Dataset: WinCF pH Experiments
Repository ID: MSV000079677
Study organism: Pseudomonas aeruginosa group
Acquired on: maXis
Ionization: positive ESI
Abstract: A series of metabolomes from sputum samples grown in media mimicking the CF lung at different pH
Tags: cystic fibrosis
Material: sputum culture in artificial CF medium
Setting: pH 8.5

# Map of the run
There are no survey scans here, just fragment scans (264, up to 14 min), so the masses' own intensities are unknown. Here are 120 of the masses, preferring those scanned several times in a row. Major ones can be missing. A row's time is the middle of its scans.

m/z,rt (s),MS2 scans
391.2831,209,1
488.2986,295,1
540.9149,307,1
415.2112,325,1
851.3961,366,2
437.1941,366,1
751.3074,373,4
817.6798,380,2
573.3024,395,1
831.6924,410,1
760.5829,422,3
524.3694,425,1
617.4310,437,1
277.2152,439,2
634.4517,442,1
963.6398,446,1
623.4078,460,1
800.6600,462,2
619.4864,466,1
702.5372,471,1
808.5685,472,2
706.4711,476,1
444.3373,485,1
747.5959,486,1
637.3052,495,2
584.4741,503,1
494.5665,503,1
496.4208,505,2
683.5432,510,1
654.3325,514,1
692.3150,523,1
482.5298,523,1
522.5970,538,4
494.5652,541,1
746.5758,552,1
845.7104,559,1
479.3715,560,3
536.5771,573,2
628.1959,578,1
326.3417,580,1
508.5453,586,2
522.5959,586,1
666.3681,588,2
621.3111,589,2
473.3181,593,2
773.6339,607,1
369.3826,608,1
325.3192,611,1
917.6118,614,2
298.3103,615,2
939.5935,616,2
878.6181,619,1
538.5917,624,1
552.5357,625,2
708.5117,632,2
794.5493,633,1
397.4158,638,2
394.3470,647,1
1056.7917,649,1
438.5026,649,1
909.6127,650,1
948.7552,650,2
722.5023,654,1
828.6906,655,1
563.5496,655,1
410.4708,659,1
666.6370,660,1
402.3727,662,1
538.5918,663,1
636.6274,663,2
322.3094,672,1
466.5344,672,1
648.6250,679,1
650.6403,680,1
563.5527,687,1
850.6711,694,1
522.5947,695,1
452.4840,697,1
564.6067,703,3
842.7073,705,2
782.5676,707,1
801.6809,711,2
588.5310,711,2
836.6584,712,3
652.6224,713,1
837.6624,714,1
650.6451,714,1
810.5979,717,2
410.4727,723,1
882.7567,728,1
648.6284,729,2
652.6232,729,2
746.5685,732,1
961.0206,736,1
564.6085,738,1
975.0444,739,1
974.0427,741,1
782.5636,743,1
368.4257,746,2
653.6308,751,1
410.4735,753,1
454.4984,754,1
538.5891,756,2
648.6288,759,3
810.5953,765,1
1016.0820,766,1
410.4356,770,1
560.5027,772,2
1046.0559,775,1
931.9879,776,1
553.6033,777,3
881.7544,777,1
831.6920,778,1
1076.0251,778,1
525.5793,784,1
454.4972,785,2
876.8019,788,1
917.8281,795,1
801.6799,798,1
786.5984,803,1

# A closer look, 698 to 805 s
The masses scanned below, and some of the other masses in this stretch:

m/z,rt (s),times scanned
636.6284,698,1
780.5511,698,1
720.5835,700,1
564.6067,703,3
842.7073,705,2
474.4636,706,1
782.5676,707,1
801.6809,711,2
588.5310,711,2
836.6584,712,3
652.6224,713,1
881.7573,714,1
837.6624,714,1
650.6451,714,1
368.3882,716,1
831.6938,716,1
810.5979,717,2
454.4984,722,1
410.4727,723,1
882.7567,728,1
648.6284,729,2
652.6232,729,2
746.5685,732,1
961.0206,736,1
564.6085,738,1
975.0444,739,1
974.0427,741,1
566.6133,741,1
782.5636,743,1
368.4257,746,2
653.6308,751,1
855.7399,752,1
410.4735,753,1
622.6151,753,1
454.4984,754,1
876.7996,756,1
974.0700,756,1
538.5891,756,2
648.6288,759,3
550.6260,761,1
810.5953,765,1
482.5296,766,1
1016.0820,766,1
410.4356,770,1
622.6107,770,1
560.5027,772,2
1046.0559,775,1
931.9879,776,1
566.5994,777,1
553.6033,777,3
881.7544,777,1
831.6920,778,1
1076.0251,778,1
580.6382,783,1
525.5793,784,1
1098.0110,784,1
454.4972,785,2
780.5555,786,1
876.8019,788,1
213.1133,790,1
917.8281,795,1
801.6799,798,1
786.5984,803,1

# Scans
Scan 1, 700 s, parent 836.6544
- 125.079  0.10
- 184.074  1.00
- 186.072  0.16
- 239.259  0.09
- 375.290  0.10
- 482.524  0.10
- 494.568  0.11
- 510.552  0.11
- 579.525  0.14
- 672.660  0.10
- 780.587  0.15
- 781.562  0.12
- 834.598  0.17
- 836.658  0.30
Tentative composition C49H91NO7P+. (p = 0.74). Class: Glycerophospholipids.
Annotated peaks: 836.658: C49H91NO7P+ precursor; 780.587: C45H83NO7P+ loss of C4H8; 494.568: C34H72N+; 375.290: C24H39O3+

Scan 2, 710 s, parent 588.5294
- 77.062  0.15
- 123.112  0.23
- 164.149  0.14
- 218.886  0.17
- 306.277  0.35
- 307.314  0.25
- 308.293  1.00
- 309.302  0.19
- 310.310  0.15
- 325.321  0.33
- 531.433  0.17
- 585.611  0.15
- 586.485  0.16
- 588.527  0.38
Tentative composition C36H71NNaO3+. This ion alone may not settle the call.

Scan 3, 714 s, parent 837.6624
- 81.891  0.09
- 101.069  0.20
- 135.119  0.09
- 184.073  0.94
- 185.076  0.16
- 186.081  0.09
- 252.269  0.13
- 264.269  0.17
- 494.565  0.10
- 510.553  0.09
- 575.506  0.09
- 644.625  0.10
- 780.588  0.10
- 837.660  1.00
Tentative composition C49H91NO7P+.

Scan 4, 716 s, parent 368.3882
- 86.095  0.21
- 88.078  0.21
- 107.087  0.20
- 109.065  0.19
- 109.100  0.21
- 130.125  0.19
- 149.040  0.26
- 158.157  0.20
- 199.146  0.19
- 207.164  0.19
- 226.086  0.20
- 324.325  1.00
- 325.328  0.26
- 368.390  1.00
Tentative composition C24H50NO+. A better scan would help confirm this.

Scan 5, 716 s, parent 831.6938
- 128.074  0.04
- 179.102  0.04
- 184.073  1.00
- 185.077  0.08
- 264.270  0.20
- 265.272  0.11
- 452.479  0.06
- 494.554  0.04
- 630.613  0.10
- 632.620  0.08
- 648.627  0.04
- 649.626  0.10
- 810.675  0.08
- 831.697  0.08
Tentative composition C47H96N2O7P+. (p = 0.74).
Annotated peaks: 831.697: C47H96N2O7P+ precursor; 648.627: C42H82NO3+; 179.102: C6H15N2O4+

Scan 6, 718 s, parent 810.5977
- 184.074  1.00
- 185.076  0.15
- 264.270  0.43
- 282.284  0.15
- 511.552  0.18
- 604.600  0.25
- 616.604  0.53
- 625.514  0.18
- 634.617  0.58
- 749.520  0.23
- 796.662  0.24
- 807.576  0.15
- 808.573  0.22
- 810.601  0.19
Ion C46H85NO8P+, likely [M+H]+ of C46H84NO8P; structure open. (p = 0.74). Class: Glycerophospholipids.
Annotated peaks: 810.601: C46H85NO8P+ precursor; 616.604: C41H78NO2+; 604.600: C40H78NO2+; 264.270: C18H34N+

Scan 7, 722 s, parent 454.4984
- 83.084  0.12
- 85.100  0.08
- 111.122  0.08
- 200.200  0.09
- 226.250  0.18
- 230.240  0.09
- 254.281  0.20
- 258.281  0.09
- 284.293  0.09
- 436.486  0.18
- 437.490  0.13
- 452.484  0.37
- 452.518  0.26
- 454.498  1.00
Tentative composition C30H64NO+.

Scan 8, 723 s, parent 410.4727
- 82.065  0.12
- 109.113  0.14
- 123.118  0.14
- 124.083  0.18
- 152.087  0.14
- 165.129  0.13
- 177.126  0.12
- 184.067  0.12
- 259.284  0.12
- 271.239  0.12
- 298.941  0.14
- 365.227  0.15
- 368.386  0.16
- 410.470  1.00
Tentative composition C28H60N+. A better scan would help confirm this. Much of the strong signal is not assigned to this ion.

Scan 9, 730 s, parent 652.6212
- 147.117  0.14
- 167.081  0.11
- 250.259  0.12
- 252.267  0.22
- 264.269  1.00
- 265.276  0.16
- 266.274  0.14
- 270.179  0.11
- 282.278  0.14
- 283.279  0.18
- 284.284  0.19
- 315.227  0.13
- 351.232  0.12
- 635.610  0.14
Likely the lipid Cer 41:1;O3 (C41H81NO4, [M+H]+). (p = 0.74).
Annotated peaks: 282.278: C18H36NO+; 264.269: C18H34N+; 252.267: C17H34N+; 147.117: C11H15+

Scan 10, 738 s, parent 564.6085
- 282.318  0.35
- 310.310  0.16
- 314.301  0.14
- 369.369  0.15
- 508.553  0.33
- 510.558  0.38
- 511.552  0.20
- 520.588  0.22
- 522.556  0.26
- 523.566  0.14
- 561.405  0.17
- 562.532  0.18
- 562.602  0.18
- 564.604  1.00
Tentative composition C38H78NO+.

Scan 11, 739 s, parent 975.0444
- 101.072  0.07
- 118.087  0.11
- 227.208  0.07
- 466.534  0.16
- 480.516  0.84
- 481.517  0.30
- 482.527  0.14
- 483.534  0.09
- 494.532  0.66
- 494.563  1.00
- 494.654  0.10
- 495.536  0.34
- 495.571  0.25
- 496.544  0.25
By mass alone: 118.087 C5H12NO2+, 101.072 C4H9N2O+.

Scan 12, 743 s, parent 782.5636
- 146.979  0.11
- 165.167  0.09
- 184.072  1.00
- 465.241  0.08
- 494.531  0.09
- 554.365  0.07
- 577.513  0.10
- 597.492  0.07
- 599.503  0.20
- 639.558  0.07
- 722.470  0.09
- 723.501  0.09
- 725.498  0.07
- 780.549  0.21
Tentative composition C44H81NO8P+. A better scan would help confirm this. (p = 0.67).
Annotated peaks: 599.503: C39H67O4+; 494.531: C33H68NO+

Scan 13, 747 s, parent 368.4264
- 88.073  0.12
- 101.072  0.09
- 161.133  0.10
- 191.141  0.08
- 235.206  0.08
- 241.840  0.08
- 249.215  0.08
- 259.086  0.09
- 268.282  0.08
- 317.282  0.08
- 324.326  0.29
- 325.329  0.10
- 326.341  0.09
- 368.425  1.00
Tentative composition C25H54N+. A better scan would help confirm this.

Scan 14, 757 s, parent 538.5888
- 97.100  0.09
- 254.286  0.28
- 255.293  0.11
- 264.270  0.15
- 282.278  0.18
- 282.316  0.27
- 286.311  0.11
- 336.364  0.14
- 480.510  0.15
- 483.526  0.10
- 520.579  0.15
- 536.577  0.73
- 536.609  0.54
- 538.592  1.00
Tentative composition C36H76NO+. A better scan would help confirm this.

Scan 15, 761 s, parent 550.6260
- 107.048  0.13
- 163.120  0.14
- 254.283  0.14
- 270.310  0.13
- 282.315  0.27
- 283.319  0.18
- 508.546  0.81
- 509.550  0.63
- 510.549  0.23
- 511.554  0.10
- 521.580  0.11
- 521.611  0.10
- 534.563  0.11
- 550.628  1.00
Tentative composition C38H80N+. A better scan would help confirm this. Much of the strong signal is not assigned to this ion.

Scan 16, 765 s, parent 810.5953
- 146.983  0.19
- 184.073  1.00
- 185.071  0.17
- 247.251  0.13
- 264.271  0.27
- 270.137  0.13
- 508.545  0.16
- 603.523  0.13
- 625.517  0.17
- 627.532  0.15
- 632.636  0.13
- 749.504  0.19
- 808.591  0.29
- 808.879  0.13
Tentative composition C46H85NO8P+. A better scan would help confirm this.

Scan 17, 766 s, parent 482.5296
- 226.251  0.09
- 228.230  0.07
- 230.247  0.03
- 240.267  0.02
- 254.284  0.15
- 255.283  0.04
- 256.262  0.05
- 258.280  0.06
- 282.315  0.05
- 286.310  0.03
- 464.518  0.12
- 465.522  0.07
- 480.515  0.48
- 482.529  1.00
Ion C32H68NO+, likely [M+H]+ of C32H67NO; structure open.

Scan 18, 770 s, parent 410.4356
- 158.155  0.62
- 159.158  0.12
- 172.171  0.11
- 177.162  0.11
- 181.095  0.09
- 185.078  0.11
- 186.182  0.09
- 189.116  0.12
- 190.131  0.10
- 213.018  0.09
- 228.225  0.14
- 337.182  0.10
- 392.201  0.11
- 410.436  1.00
Tentative composition C27H56NO+.

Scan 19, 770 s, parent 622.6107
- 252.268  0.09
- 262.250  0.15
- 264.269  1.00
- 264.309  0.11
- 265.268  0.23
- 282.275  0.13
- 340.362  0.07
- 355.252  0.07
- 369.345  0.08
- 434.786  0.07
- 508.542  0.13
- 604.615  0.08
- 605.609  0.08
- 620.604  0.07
Likely the lipid Cer 40:1;O2 (C40H79NO3, [M+H]+). (p = 0.74).
Annotated peaks: 508.542: C34H70NO+; 264.269: C18H34N+; 252.268: C17H34N+

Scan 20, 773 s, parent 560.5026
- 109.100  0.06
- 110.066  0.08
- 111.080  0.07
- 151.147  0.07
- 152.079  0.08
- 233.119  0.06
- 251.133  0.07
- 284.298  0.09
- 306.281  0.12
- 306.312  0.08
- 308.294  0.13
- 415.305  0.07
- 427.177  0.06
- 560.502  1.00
Ion formula C34H67NNaO3+; adduct and structure open. This ion alone may not settle the call.

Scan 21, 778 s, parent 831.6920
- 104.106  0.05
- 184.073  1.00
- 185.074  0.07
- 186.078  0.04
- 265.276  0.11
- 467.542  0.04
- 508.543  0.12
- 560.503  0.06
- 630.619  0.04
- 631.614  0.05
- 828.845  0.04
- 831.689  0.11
Likely the lipid SM 42:1;O3 (C47H95N2O7P, [M+H]+). (p = 0.74).
Annotated peaks: 831.689: C47H96N2O7P+ precursor; 630.619: C42H80NO2+; 508.543: C34H70NO+; 104.106: C5H14NO+

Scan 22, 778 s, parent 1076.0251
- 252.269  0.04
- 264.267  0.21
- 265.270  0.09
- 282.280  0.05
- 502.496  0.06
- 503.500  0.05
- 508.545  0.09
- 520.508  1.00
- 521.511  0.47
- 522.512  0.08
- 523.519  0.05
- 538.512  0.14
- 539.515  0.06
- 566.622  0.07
Ion formula C68H135N2O6+; adduct and structure open. Much of the strong signal is not assigned to this ion.

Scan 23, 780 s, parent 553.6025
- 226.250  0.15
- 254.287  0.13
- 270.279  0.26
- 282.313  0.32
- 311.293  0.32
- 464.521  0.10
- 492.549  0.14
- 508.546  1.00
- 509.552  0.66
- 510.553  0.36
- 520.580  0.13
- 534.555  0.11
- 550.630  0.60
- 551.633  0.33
Precursor loses C2H7N to 508.546.

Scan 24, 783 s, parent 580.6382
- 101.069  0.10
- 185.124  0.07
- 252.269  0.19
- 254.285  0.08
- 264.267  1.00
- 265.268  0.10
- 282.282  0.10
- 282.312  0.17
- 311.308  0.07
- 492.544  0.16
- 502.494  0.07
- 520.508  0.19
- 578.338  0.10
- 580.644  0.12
Tentative composition C39H82NO+. A better scan would help confirm this.

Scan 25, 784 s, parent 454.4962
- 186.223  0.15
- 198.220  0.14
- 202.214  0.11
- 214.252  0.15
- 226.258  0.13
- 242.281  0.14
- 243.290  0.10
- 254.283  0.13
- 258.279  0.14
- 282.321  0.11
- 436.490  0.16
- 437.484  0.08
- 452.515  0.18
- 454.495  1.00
Tentative composition C30H64NO+. A better scan would help confirm this.

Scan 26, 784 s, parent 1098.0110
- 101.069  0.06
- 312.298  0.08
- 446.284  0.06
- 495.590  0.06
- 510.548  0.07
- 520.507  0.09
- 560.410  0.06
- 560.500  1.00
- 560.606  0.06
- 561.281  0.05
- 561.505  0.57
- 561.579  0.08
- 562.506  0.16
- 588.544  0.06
Tentative composition C68H134N2NaO6+. This ion alone may not settle the call. Much of the strong signal is not assigned to this ion.

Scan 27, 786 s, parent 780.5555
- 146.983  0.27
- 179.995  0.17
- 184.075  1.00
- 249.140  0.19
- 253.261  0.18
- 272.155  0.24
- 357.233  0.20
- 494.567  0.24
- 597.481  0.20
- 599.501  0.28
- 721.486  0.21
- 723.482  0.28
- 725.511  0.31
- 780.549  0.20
Likely the lipid PC 36:5 (C44H78NO8P, [M+H]+). (p = 0.74).
Annotated peaks: 780.549: C44H79NO8P+ precursor; 725.511: C41H74O8P+ loss of C3H5N; 723.482: C40H70NO8P+•; 599.501: C39H67O4+; 494.567: C34H72N+; 146.983: C4H4O4P+

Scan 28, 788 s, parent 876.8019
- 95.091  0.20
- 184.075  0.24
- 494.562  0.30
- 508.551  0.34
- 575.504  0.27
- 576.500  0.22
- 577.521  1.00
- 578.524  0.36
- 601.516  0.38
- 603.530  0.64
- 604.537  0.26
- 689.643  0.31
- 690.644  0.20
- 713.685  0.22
Ion formula C55H106NO6+; adduct and structure open. (p = 0.97). Class: Glycerolipids.
Annotated peaks: 689.643: C45H85O4+; 603.530: C39H71O4+; 577.521: C37H69O4+; 576.500: C36H66NO4+; 575.504: C37H67O4+

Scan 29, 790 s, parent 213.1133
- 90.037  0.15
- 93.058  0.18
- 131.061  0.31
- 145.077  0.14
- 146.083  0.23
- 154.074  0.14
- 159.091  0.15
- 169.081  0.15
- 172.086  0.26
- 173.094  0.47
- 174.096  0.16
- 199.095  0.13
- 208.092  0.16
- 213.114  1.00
Tentative composition C12H13N4+.

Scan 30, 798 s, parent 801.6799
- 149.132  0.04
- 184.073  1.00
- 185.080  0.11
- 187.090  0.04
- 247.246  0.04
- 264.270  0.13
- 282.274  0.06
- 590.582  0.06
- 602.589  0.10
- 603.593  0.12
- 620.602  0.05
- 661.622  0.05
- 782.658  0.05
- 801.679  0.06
[M+H]+ of SM 41:1;O2, C46H93N2O6P (rule-based lipid annotation).
Annotated peaks: 801.679: C46H94N2O6P+ precursor; 602.589: C40H76NO2+; 149.132: C11H17+

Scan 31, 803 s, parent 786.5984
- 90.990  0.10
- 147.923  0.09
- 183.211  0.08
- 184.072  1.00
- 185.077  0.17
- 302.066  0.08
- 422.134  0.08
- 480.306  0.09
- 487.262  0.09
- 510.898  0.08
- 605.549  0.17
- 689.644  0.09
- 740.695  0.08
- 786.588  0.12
PC 36:2, C44H84NO8P, [M+H]+; phosphatidylcholine by its class-specific fragments.
Annotated peaks: 605.549: C39H73O4+; 480.306: C23H47NO7P+; 183.211: C13H27+

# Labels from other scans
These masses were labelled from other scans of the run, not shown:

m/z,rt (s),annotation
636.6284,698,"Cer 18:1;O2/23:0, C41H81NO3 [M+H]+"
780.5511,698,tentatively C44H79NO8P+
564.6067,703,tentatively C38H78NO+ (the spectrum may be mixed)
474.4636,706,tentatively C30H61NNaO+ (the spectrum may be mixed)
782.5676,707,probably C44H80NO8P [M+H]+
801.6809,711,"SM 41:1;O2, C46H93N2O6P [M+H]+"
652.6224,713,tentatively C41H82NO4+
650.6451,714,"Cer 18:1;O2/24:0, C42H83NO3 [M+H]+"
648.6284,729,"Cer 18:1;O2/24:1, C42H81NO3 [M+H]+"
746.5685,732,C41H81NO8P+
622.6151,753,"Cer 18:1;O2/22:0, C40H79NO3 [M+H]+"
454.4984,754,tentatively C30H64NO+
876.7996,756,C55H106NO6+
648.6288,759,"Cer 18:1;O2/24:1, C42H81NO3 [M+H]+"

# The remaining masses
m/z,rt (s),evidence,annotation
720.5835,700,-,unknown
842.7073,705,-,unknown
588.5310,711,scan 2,tentatively C36H71NNaO3+
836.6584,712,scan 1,tentatively C49H91NO7P+
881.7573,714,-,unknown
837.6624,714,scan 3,perhaps an isotope peak of C49H91NO7P+
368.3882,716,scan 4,tentatively C24H50NO+
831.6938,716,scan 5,tentatively C47H96N2O7P+
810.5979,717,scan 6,probably C46H84NO8P [M+H]+
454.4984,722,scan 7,tentatively C30H64NO+
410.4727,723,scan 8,tentatively C28H60N+ (the spectrum may be mixed)
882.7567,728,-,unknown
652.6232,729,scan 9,"likely Cer 41:1;O3, C41H81NO4 [M+H]+"
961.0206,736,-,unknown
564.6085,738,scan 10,tentatively C38H78NO+
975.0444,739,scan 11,unknown
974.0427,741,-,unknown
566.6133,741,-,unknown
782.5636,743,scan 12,tentatively C44H81NO8P+
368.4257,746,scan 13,tentatively C25H54N+
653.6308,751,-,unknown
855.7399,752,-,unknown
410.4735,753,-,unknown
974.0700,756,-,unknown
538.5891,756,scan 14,tentatively C36H76NO+
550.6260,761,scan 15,tentatively C38H80N+ (the spectrum may be mixed)
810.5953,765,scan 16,tentatively C46H85NO8P+
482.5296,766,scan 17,probably C32H67NO [M+H]+
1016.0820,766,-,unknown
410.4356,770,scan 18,tentatively C27H56NO+
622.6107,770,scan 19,"likely Cer 40:1;O2, C40H79NO3 [M+H]+"
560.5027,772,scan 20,probably C34H67NNaO3+
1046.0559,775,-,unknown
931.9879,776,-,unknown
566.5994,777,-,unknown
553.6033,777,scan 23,unknown
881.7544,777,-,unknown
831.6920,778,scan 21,"likely SM 42:1;O3, C47H95N2O7P [M+H]+"
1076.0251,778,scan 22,probably C68H135N2O6+ (the spectrum may be mixed)
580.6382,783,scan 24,tentatively C39H82NO+
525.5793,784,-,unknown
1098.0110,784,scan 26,tentatively C68H134N2NaO6+ (the spectrum may be mixed)
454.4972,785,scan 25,tentatively C30H64NO+
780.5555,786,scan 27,"likely PC 36:5, C44H78NO8P [M+H]+"
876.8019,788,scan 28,C55H106NO6+
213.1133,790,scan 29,tentatively C12H13N4+
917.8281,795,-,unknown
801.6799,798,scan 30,"SM 41:1;O2, C46H93N2O6P [M+H]+"
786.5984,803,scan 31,"PC 36:2, C44H84NO8P [M+H]+"